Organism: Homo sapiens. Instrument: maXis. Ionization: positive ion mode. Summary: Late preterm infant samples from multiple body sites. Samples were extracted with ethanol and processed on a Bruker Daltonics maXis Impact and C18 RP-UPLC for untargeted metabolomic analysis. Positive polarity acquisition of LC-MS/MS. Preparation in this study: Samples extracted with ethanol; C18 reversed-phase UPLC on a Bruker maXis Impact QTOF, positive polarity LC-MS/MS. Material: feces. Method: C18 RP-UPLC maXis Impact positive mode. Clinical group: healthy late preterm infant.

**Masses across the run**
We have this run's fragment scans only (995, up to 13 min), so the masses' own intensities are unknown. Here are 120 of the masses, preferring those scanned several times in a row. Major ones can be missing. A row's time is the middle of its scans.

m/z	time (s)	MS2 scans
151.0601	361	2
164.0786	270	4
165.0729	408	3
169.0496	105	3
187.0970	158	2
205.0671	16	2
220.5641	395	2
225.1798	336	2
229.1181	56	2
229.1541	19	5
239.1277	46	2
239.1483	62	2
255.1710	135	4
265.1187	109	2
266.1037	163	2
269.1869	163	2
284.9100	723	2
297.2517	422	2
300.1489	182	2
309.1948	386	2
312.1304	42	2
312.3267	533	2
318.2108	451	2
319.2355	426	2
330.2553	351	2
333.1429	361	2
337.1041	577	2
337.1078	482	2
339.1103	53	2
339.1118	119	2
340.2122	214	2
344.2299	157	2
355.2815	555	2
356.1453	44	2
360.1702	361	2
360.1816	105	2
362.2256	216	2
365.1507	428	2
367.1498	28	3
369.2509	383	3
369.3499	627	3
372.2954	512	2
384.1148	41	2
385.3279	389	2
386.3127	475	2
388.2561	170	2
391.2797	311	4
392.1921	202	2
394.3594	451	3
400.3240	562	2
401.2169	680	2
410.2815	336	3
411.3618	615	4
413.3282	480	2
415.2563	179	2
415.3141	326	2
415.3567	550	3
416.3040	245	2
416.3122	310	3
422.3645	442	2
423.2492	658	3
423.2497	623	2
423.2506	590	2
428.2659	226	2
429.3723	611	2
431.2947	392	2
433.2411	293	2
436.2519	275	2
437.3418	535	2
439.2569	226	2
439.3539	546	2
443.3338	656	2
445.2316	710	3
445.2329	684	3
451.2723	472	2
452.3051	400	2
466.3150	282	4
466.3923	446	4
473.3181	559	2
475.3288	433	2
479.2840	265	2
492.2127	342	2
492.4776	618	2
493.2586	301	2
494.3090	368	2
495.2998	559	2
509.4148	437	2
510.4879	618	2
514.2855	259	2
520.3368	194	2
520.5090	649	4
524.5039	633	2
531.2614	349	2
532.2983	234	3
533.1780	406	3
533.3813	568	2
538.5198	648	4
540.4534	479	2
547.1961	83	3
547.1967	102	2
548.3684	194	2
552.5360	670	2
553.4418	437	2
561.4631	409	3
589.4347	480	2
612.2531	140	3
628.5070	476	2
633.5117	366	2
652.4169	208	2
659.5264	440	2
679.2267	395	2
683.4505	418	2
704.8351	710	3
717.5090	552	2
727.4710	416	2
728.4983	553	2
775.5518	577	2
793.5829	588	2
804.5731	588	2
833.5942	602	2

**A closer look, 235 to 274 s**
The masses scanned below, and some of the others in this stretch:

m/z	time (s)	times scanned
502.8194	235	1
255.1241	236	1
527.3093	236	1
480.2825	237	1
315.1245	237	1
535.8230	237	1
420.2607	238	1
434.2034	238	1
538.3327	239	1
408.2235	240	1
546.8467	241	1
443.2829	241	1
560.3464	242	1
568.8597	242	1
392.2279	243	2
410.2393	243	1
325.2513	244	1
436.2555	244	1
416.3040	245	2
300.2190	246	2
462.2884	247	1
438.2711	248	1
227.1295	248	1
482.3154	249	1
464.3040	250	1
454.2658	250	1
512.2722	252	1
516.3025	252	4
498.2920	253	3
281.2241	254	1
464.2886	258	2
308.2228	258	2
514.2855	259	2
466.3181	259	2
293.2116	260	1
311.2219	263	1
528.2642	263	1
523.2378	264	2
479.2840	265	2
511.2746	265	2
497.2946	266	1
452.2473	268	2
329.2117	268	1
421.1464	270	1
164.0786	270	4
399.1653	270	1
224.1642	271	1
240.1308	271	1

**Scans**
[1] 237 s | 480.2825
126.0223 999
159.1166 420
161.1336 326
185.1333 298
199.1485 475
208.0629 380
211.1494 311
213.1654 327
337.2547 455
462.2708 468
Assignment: Tentative composition C26H42NO5S+. (p = 0.52). Likely class: Steroids and steroid derivatives.
Peaks:
  126.0223 C2H8NO3S+
  159.1166 C12H15+
  161.1336 C12H17+
  185.1333 C14H17+
  199.1485 C15H19+
  208.0629 C7H14NO4S+
  462.2708 C26H40NO4S+

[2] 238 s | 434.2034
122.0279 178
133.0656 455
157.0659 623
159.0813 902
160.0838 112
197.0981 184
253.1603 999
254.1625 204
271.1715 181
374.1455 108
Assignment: Likely formula C23H31NO5S ([M+H]+, ion C23H32NO5S+). (p = 0.93). Likely class: Steroids and steroid derivatives.
Peaks:
  122.0279 C3H8NO2S+
  133.0656 C9H9O+
  157.0659 C11H9O+
  159.0813 C11H11O+
  374.1455 C20H24NO4S+

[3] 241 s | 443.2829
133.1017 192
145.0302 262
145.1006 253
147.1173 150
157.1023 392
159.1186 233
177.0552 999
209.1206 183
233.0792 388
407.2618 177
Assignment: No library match. No formula scored well. Precursor loses 2 H2O to 407.2618.

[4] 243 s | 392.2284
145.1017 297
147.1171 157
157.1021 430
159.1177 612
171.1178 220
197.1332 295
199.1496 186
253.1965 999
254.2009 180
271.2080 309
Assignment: Tentative composition C22H34NO3S+. (p = 0.69).
Peaks:
  145.1017 C11H13+
  147.1171 C11H15+
  157.1021 C12H13+
  159.1177 C12H15+
  171.1178 C13H15+
  197.1332 C15H17+

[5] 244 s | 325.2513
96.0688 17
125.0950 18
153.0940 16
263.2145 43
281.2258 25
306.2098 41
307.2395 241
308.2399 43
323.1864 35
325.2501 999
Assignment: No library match. Formula candidates: C18H33N2O3+ 0.27. Precursor loses H2O to 307.2395.

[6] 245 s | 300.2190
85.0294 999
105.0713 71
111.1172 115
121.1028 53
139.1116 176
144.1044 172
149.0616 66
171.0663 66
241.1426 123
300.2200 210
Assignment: The ion is C16H30NO4+. (p = 0.98). Likely class: Fatty Acyls.
Peaks:
  85.0294 C4H5O2+
  105.0713 C8H9+
  111.1172 C8H15+
  121.1028 C9H13+
  139.1116 C9H15O+
  171.0663 C8H11O4+
  241.1426 C13H21O4+
  300.2200 C16H30NO4+ precursor

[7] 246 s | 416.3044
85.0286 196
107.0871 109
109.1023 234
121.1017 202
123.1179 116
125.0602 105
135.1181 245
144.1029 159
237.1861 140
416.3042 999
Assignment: Likely formula C22H41NO6 ([M+H]+, ion C22H42NO6+). (p = 0.80).
Peaks:
  85.0286 C4H5O2+
  107.0871 C8H11+
  109.1023 C8H13+
  121.1017 C9H13+
  123.1179 C9H15+
  125.0602 C7H9O2+
  135.1181 C10H15+
  144.1029 C7H14NO2+
  237.1861 C15H25O2+
  416.3042 C22H42NO6+ precursor

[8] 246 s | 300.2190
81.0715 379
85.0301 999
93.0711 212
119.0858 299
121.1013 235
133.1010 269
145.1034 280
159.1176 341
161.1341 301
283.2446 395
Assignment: The ion is C16H30NO4+. (p = 0.98).
Peaks:
  81.0715 C6H9+
  85.0301 C4H5O2+
  93.0711 C7H9+
  119.0858 C9H11+
  121.1013 C9H13+
  133.1010 C10H13+
  159.1176 C12H15+
  161.1341 C12H17+

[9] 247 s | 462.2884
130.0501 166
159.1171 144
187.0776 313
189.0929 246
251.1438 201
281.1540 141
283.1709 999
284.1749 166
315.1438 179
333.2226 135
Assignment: Likely formula C26H39NO6 ([M+H]+, ion C26H40NO6+). (p = 0.74). Likely class: Steroids and steroid derivatives. A better scan would help confirm this.
Peaks:
  130.0501 C5H8NO3+
  159.1171 C12H15+
  189.0929 C12H13O2+
  251.1438 C18H19O+
  283.1709 C19H23O2+
  333.2226 C24H29O+
Possible structures for C26H39NO6 [M+H]+ (probability):
  CC(CCC(=O)NCC(=O)O)C1CCC2C3C(O)CC4=CC(=O)CCC4(C)C3CC(O)C12C (in silico) (0.10)
  none of these (0.90)

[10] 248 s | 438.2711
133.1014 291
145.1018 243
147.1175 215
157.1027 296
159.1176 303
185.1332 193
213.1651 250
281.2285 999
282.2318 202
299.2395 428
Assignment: Likely formula C24H39NO4S ([M+H]+, ion C24H40NO4S+). (p = 0.85). Likely class: Steroids and steroid derivatives.
Peaks:
  133.1014 C10H13+
  145.1018 C11H13+
  147.1175 C11H15+
  159.1176 C12H15+
  185.1332 C14H17+

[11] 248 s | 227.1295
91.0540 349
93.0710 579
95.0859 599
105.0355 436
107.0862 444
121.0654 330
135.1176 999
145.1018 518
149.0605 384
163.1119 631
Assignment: Likely formula C12H18O4 ([M+H]+, ion C12H19O4+). A better scan would help confirm this. (p = 0.88).
Peaks:
  91.0540 C7H7+
  93.0710 C7H9+
  95.0859 C7H11+
  107.0862 C8H11+
  121.0654 C8H9O+
  135.1176 C10H15+
  145.1018 C11H13+
  149.0605 C9H9O2+
  163.1119 C11H15O+

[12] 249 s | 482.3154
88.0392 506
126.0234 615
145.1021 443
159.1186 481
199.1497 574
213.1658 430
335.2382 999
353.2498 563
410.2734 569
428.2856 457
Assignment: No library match. Formula candidates: C23H48NO7S+ 0.12. Precursor loses 3 H2O to 428.2856. By mass alone: 88.0392 C3H6NO2+.

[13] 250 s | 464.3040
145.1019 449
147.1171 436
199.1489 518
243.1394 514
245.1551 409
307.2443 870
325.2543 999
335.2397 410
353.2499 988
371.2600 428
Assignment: Likely formula C26H41NO6 ([M+H]+, ion C26H42NO6+). (p = 0.97). Likely class: Steroids and steroid derivatives.
Peaks:
  145.1019 C11H13+
  147.1171 C11H15+
  199.1489 C15H19+
  243.1394 C16H19O2+
  245.1551 C16H21O2+
  325.2543 C23H33O+
  353.2499 C24H33O2+
  371.2600 C24H35O3+
Possible structures for C26H41NO6 [M+H]+ (probability):
  CC(CCC(=O)NCC(=O)O)C1CCC2C3C(O)CC4CC(O)CCC4(C)C3CC(=O)C12C (in silico) (0.17)
  none of these (0.83)

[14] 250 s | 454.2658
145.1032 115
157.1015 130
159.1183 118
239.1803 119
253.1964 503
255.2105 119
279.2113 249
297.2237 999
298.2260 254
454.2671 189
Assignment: The ion is C24H40NO5S+. (p = 0.90). Likely class: Steroids and steroid derivatives.
Peaks:
  145.1032 C8H17S+
  157.1015 C12H13+
  255.2105 C19H27+

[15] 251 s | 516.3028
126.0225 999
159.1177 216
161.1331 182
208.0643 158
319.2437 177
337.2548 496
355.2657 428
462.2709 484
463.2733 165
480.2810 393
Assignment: Putatively taurohyocholic acid (C26H45NO7S, [M+H]+): CC(CCC(=O)NCCS(=O)(=O)O)C1CCC2C3C(O)C(O)C4CC(O)CCC4(C)C3CCC12C. Class: Lipids and lipid-like molecules > Steroids and steroid derivatives.
Peaks:
  126.0225 C2H8NO3S+
  159.1177 C12H15+
  161.1331 C12H17+
  208.0643 C7H14NO4S+
  462.2709 C26H40NO4S+
  480.2810 C26H42NO5S+

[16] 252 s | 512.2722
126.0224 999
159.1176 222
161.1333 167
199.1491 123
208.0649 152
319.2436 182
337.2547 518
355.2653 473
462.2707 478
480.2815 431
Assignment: The ion is C26H42NO7S+. (p = 0.97). Likely class: Steroids and steroid derivatives. A better scan would help confirm this.
Peaks:
  126.0224 C2H8NO3S+
  159.1176 C12H15+
  161.1333 C12H17+
  208.0649 C7H14NO4S+

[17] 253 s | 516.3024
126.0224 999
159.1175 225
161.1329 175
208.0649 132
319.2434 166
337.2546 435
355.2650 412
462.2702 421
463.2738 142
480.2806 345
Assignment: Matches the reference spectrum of taurohyocholic acid. Formula C26H45NO7S, ion [M+H]+, structure CC(CCC(=O)NCCS(=O)(=O)O)C1CCC2C3C(O)C(O)C4CC(O)CCC4(C)C3CCC12C. Compound class: Lipids and lipid-like molecules > Steroids and steroid derivatives.
Peaks:
  126.0224 C2H8NO3S+
  159.1175 C12H15+
  161.1329 C12H17+
  208.0649 C7H14NO4S+
  462.2702 C26H40NO4S+
  480.2806 C26H42NO5S+

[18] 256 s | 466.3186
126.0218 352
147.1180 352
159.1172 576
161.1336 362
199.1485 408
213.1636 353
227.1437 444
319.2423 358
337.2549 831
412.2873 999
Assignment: C26H43NO6, [M+H]+: glycocholic acid or an isomer (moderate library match). C12C(O)CC3CC(O)CCC3(C)C1CC(O)C1(C)C(C(C)CCC(=O)NCC(=O)O)CCC21 The spectrum does not separate it from glycohyocholic acid (CC(CCC(=O)NCC(=O)O)C1CCC2C3C(O)C(O)C4CC(O)CCC4(C)C3CCC12C). Class: Lipids and lipid-like molecules / Steroids and steroid derivatives.
Peaks:
  147.1180 C11H15+
  159.1172 C12H15+
  161.1336 C12H17+
  199.1485 C15H19+
  213.1636 C16H21+
  227.1437 C16H19O+
  319.2423 C24H31+
  412.2873 C26H38NO3+

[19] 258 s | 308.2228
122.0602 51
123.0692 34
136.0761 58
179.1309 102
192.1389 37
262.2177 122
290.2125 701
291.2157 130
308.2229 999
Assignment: Likely formula C18H29NO3 ([M+H]+, ion C18H30NO3+). (p = 1.00). Likely class: Pyridines and derivatives.
Peaks:
  122.0602 C7H8NO+
  136.0761 C8H10NO+
  192.1389 C12H18NO+
  262.2177 C17H28NO+
  290.2125 C18H28NO2+
  308.2229 C18H30NO3+ precursor

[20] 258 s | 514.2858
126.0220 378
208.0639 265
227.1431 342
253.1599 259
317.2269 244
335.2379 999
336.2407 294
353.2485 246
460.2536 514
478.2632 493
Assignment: [M+H]+ of C26H43NO7S; best candidate, uncertain: 7-oxo-taurodeoxycholate, CC(CCC(=O)NCCS(=O)(=O)O)C1CCC2C3C(=O)CC4CC(O)CCC4(C)C3CC(O)C12C. (p = 0.52). Likely class: Steroids and steroid derivatives.
Peaks:
  126.0220 C2H8NO3S+
  208.0639 C7H14NO4S+
  227.1431 C16H19O+
  460.2536 C26H38NO4S+
  478.2632 C26H40NO5S+
Possible structures for C26H43NO7S [M+H]+ (probability):
  7-oxo-taurodeoxycholate, CC(CCC(=O)NCCS(=O)(=O)O)C1CCC2C3C(=O)CC4CC(O)CCC4(C)C3CC(O)C12C (0.52)
  none of these (0.48)

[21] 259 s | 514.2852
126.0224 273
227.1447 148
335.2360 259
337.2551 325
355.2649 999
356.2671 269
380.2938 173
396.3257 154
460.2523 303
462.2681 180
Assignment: Likely formula C26H43NO7S ([M+H]+, ion C26H44NO7S+). (p = 0.74). Likely class: Steroids and steroid derivatives.
Peaks:
  126.0224 C2H8NO3S+
  380.2938 C23H42NOS+
  460.2523 C26H38NO4S+
Possible structures for C26H43NO7S [M+H]+ (probability):
  7-oxo-taurodeoxycholate, CC(CCC(=O)NCCS(=O)(=O)O)C1CCC2C3C(=O)CC4CC(O)CCC4(C)C3CC(O)C12C (0.09)
  CC(CCC(=O)NCCS(=O)(=O)O)C1CCC23C4C(CC(O)C12C)C1(C)CCC(O)CC1CC43O (0.03)
  none of these (0.88)

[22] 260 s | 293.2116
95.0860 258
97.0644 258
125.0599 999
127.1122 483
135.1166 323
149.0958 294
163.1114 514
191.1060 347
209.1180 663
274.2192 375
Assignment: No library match. Formula candidates: C18H29O3+ 0.54. If C18H29O3+: fragments: 209.1180 C12H17O3+, 191.1060 C12H15O2+, 163.1114 C11H15O+, 149.0958 C10H13O+, 135.1166 C10H15+, 127.1122 C8H15O+, 125.0599 C7H9O2+, 97.0644 C6H9O+, 95.0860 C7H11+.

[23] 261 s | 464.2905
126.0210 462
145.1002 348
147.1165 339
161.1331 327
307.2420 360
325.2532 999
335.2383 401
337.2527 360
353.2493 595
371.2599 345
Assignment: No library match. Formula candidates: C28H38N3O3+ 0.27.

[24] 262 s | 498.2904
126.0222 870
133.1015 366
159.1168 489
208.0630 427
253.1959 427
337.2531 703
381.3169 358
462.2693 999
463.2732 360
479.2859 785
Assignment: Tentatively Taurocholic acid, CC(CCC(=O)NCCS(=O)(=O)O)C1CCC2C3C(O)CC4CC(O)CCC4(C)C3CC(O)C12C or a related isomer (C26H45NO7S, [M+H-H2O]+). (p = 0.58). Likely class: Steroids and steroid derivatives.
Peaks:
  126.0222 C2H8NO3S+
  133.1015 C10H13+
  159.1168 C12H15+
  208.0630 C7H14NO4S+
  462.2693 C26H40NO4S+

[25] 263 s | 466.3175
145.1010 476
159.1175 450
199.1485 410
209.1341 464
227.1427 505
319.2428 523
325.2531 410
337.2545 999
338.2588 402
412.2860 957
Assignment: [M+H]+ of C26H43NO6. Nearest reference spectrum glycocholic acid, CC(CCC(=O)NCC(=O)O)C1CCC2C3C(O)CC4CC(O)CCC4(C)C3CC(O)C12C; the fit is partial, so an isomer is as likely. Alternative with the same formula: glycohyocholic acid (CC(CCC(=O)NCC(=O)O)C1CCC2C3C(O)C(O)C4CC(O)CCC4(C)C3CCC12C). Belongs to Steroids and steroid derivatives.
Peaks:
  145.1010 C11H13+
  159.1175 C12H15+
  199.1485 C15H19+
  209.1341 C16H17+
  227.1427 C16H19O+
  319.2428 C24H31+
  412.2860 C26H38NO3+

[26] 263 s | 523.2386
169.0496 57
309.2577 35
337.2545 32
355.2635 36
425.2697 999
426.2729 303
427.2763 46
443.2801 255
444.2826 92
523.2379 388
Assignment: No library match. Formula candidates: C27H41O6P2+ 0.16.

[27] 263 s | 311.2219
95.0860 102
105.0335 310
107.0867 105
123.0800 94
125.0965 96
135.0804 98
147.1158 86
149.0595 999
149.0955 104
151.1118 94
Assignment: Tentative composition C18H31O4+. (p = 0.72).
Peaks:
  95.0860 C7H11+
  105.0335 C7H5O+
  107.0867 C8H11+
  123.0800 C8H11O+
  125.0965 C8H13O+
  135.0804 C9H11O+
  147.1158 C11H15+
  149.0595 C9H9O2+
  149.0955 C10H13O+
  151.1118 C10H15O+

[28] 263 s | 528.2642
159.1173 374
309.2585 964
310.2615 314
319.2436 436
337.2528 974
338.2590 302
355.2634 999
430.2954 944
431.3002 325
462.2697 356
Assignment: Likely formula C26H41NO8S ([M+H]+, ion C26H42NO8S+). (p = 0.79). Likely class: Steroids and steroid derivatives.
Peaks:
  159.1173 C12H15+
  430.2954 C26H40NO4+
Possible structures for C26H41NO8S [M+H]+ (probability):
  CC(CCC(=O)NCC(=O)O)C1CCC2C3CCC4CC(OS(=O)(=O)O)CCC4(C)C3CC(=O)C12C (in silico) (0.12)
  none of these (0.88)

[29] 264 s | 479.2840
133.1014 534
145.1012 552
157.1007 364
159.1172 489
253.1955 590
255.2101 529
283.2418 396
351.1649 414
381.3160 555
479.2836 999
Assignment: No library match. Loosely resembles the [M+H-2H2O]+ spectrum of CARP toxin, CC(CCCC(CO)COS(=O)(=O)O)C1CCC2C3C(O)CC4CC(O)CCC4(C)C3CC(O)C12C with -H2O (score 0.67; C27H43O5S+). Formula candidates: C27H43O5S+ 0.28.

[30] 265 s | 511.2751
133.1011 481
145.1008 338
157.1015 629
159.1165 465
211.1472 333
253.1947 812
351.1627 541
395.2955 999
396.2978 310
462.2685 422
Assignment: Likely formula C27H42O7S ([M+H]+, ion C27H43O7S+). (p = 0.75). Likely class: Steroids and steroid derivatives.
Peaks:
  133.1011 C10H13+
  145.1008 C11H13+
  157.1015 C12H13+
  159.1165 C12H15+
  211.1472 C16H19+
  253.1947 C19H25+
  351.1627 C19H27O4S+
  395.2955 C24H43O2S+

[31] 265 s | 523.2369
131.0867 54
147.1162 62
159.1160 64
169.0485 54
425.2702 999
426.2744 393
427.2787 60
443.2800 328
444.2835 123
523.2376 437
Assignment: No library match. Formula candidates: C27H41O6P2+ 0.19; C27H39O8S+ 0.18. Precursor loses SO3 to 443.2800.

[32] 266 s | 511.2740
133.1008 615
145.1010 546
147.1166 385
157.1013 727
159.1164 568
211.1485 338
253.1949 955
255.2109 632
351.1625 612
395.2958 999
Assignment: Likely formula C27H42O7S ([M+H]+, ion C27H43O7S+). (p = 0.75). Likely class: Steroids and steroid derivatives.
Peaks:
  133.1008 C10H13+
  145.1010 C11H13+
  147.1166 C11H15+
  157.1013 C12H13+
  159.1164 C12H15+
  211.1485 C16H19+
  253.1949 C19H25+
  351.1625 C19H27O4S+
  395.2958 C24H43O2S+

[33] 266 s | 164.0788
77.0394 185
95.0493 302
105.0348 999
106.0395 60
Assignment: The ion is C10H11O2+. What was isolated is the M+1 isotope of that ion. (p = 0.97)

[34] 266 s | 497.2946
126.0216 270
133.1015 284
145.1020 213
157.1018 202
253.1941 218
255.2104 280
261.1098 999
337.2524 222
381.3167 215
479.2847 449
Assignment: The ion is C27H45O6S+. (p = 0.94). Likely class: Steroids and steroid derivatives.
Peaks:
  133.1015 C10H13+
  145.1020 C11H13+
  157.1018 C12H13+
  253.1941 C19H25+
  255.2104 C19H27+
  261.1098 C15H17O4+
  381.3167 C24H45OS+
  479.2847 C27H43O5S+

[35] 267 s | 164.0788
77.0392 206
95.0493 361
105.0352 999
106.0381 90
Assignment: The ion is C10H11O2+. What was isolated is the M+1 isotope of that ion. (p = 0.97)

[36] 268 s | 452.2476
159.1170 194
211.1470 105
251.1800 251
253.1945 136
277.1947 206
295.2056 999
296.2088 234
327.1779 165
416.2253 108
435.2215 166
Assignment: Likely formula C24H37NO5S ([M+H]+, ion C24H38NO5S+). (p = 0.75). Likely class: Steroids and steroid derivatives.
Peaks:
  159.1170 C12H15+
  211.1470 C16H19+
  253.1945 C19H25+
  277.1947 C21H25+
  327.1779 C21H27OS+
  416.2253 C24H34NO3S+
  435.2215 C24H35O5S+

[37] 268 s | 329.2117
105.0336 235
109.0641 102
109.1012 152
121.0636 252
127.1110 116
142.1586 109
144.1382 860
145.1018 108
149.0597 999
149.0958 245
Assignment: Likely formula C21H28O3 ([M+H]+, ion C21H29O3+). (p = 0.74).
Peaks:
  105.0336 C7H5O+
  109.0641 C7H9O+
  109.1012 C8H13+
  121.0636 C8H9O+
  127.1110 C8H15O+
  145.1018 C11H13+
  149.0597 C9H9O2+
  149.0958 C10H13O+
Possible structures for C21H28O3 [M+H]+ (probability):
  CC(=O)C1(O)CCC2C3CCC4=CC(=O)C=CC4(C)C3CCC21C (0.16)
  11-Ketoprogesterone, CC(=O)C1CCC2C3CCC4=CC(=O)CCC4(C)C3C(=O)CC12C (0.06)
  none of these (0.78)

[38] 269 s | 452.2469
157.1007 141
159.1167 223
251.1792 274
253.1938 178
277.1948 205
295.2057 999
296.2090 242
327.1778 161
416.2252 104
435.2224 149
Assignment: Likely formula C24H37NO5S ([M+H]+, ion C24H38NO5S+). (p = 0.75). Likely class: Steroids and steroid derivatives.
Peaks:
  157.1007 C12H13+
  159.1167 C12H15+
  251.1792 C19H23+
  253.1938 C19H25+
  327.1778 C21H27OS+
  416.2252 C24H34NO3S+
  435.2224 C24H35O5S+

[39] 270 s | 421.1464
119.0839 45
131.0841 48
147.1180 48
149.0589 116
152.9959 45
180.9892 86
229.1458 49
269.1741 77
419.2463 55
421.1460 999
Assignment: Tentative composition C19H26NaO9+. A better scan would help confirm this. (p = 0.74).
Peaks:
  147.1180 C11H15+
  229.1458 C12H21O4+
  421.1460 C19H26NaO9+ precursor

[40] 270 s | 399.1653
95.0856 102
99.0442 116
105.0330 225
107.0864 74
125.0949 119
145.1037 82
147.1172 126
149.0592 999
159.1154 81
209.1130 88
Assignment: Likely formula C19H26O9 ([M+H]+, ion C19H27O9+). (p = 0.83). Likely class: Benzene and substituted derivatives. A better scan would help confirm this.
Peaks:
  95.0856 C7H11+
  99.0442 C5H7O2+
  105.0330 C7H5O+
  107.0864 C8H11+
  125.0949 C8H13O+
  147.1172 C11H15+
  149.0592 C9H9O2+
  159.1154 C12H15+
Possible structures for C19H26O9 [M+H]+ (probability):
  O=C(O)CCC(=O)OCCOCCOCCOCCOC(=O)c1ccccc1 (in silico) (0.16)
  none of these (0.84)

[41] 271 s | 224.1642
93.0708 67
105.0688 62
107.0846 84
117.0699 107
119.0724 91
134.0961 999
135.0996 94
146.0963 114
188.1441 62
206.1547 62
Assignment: The ion is C13H22NO2+. A better scan would help confirm this. (p = 0.97).
Peaks:
  93.0708 C7H9+
  105.0688 C8H9+
  107.0846 C8H11+
  117.0699 C9H9+
  134.0961 C9H12N+
  146.0963 C10H12N+
  188.1441 C13H18N+
  206.1547 C13H20NO+

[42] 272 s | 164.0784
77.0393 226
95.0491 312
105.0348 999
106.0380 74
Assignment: The ion is C10H11O2+. What was isolated is the M+1 isotope of that ion. (p = 0.97)

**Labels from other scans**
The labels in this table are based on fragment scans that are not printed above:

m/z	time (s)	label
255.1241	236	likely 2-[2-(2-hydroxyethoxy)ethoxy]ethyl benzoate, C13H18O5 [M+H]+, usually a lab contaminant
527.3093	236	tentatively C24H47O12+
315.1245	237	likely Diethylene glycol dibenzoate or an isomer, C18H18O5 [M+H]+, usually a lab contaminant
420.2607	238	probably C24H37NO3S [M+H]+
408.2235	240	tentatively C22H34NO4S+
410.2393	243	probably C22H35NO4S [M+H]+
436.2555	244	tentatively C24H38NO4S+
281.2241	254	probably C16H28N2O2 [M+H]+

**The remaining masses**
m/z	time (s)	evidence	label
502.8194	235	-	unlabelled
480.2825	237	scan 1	tentatively C26H42NO5S+
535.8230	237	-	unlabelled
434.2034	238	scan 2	probably C23H31NO5S [M+H]+
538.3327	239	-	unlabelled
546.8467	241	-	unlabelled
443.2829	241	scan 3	unlabelled
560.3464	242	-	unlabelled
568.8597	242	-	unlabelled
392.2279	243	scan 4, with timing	probably [M+H-H2O]+ of the molecule that gives 410.2393 (C22H35NO4S)
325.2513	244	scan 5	unlabelled
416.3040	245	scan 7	probably C22H41NO6 [M+H]+
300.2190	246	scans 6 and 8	C16H30NO4+
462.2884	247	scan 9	probably C26H39NO6 [M+H]+
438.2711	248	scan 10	probably C24H39NO4S [M+H]+
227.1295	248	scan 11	probably C12H18O4 [M+H]+
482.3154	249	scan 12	unlabelled
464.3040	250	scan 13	probably C26H41NO6 [M+H]+
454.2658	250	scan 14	C24H40NO5S+
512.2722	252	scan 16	probably C26H42NO7S+
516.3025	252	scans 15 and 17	putatively taurohyocholic acid, C26H45NO7S [M+H]+
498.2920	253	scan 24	tentatively Taurocholic acid or an isomer, C26H45NO7S [M+H-H2O]+
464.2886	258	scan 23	unlabelled
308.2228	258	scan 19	probably C18H29NO3 [M+H]+
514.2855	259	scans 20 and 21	tentatively 7-oxo-taurodeoxycholate, C26H43NO7S [M+H]+
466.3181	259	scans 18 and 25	tentatively glycocholic acid or an isomer, C26H43NO6 [M+H]+
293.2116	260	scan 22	unlabelled
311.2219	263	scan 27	tentatively C18H31O4+
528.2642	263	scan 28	probably C26H41NO8S [M+H]+
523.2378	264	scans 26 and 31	unlabelled
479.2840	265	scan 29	unlabelled
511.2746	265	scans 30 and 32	probably C27H42O7S [M+H]+
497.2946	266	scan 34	C27H45O6S+
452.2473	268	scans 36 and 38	probably C24H37NO5S [M+H]+
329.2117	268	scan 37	probably C21H28O3 [M+H]+
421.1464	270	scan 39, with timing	probably [M+Na]+ of the molecule that gives 399.1653 (C19H26O9)
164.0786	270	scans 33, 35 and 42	perhaps an isotope peak of C10H11O2+
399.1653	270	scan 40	probably C19H26O9 [M+H]+
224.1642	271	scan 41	probably C13H22NO2+
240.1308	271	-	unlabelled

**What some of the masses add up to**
- At 243 s, 2 masses probably come from one molecule, C22H35NO4S: 410.2393 [M+H]+ and 392.2279 [M+H-H2O]+.
- At 270 s, 2 masses probably come from one molecule, C19H26O9: 399.1653 [M+H]+ and 421.1464 [M+Na]+.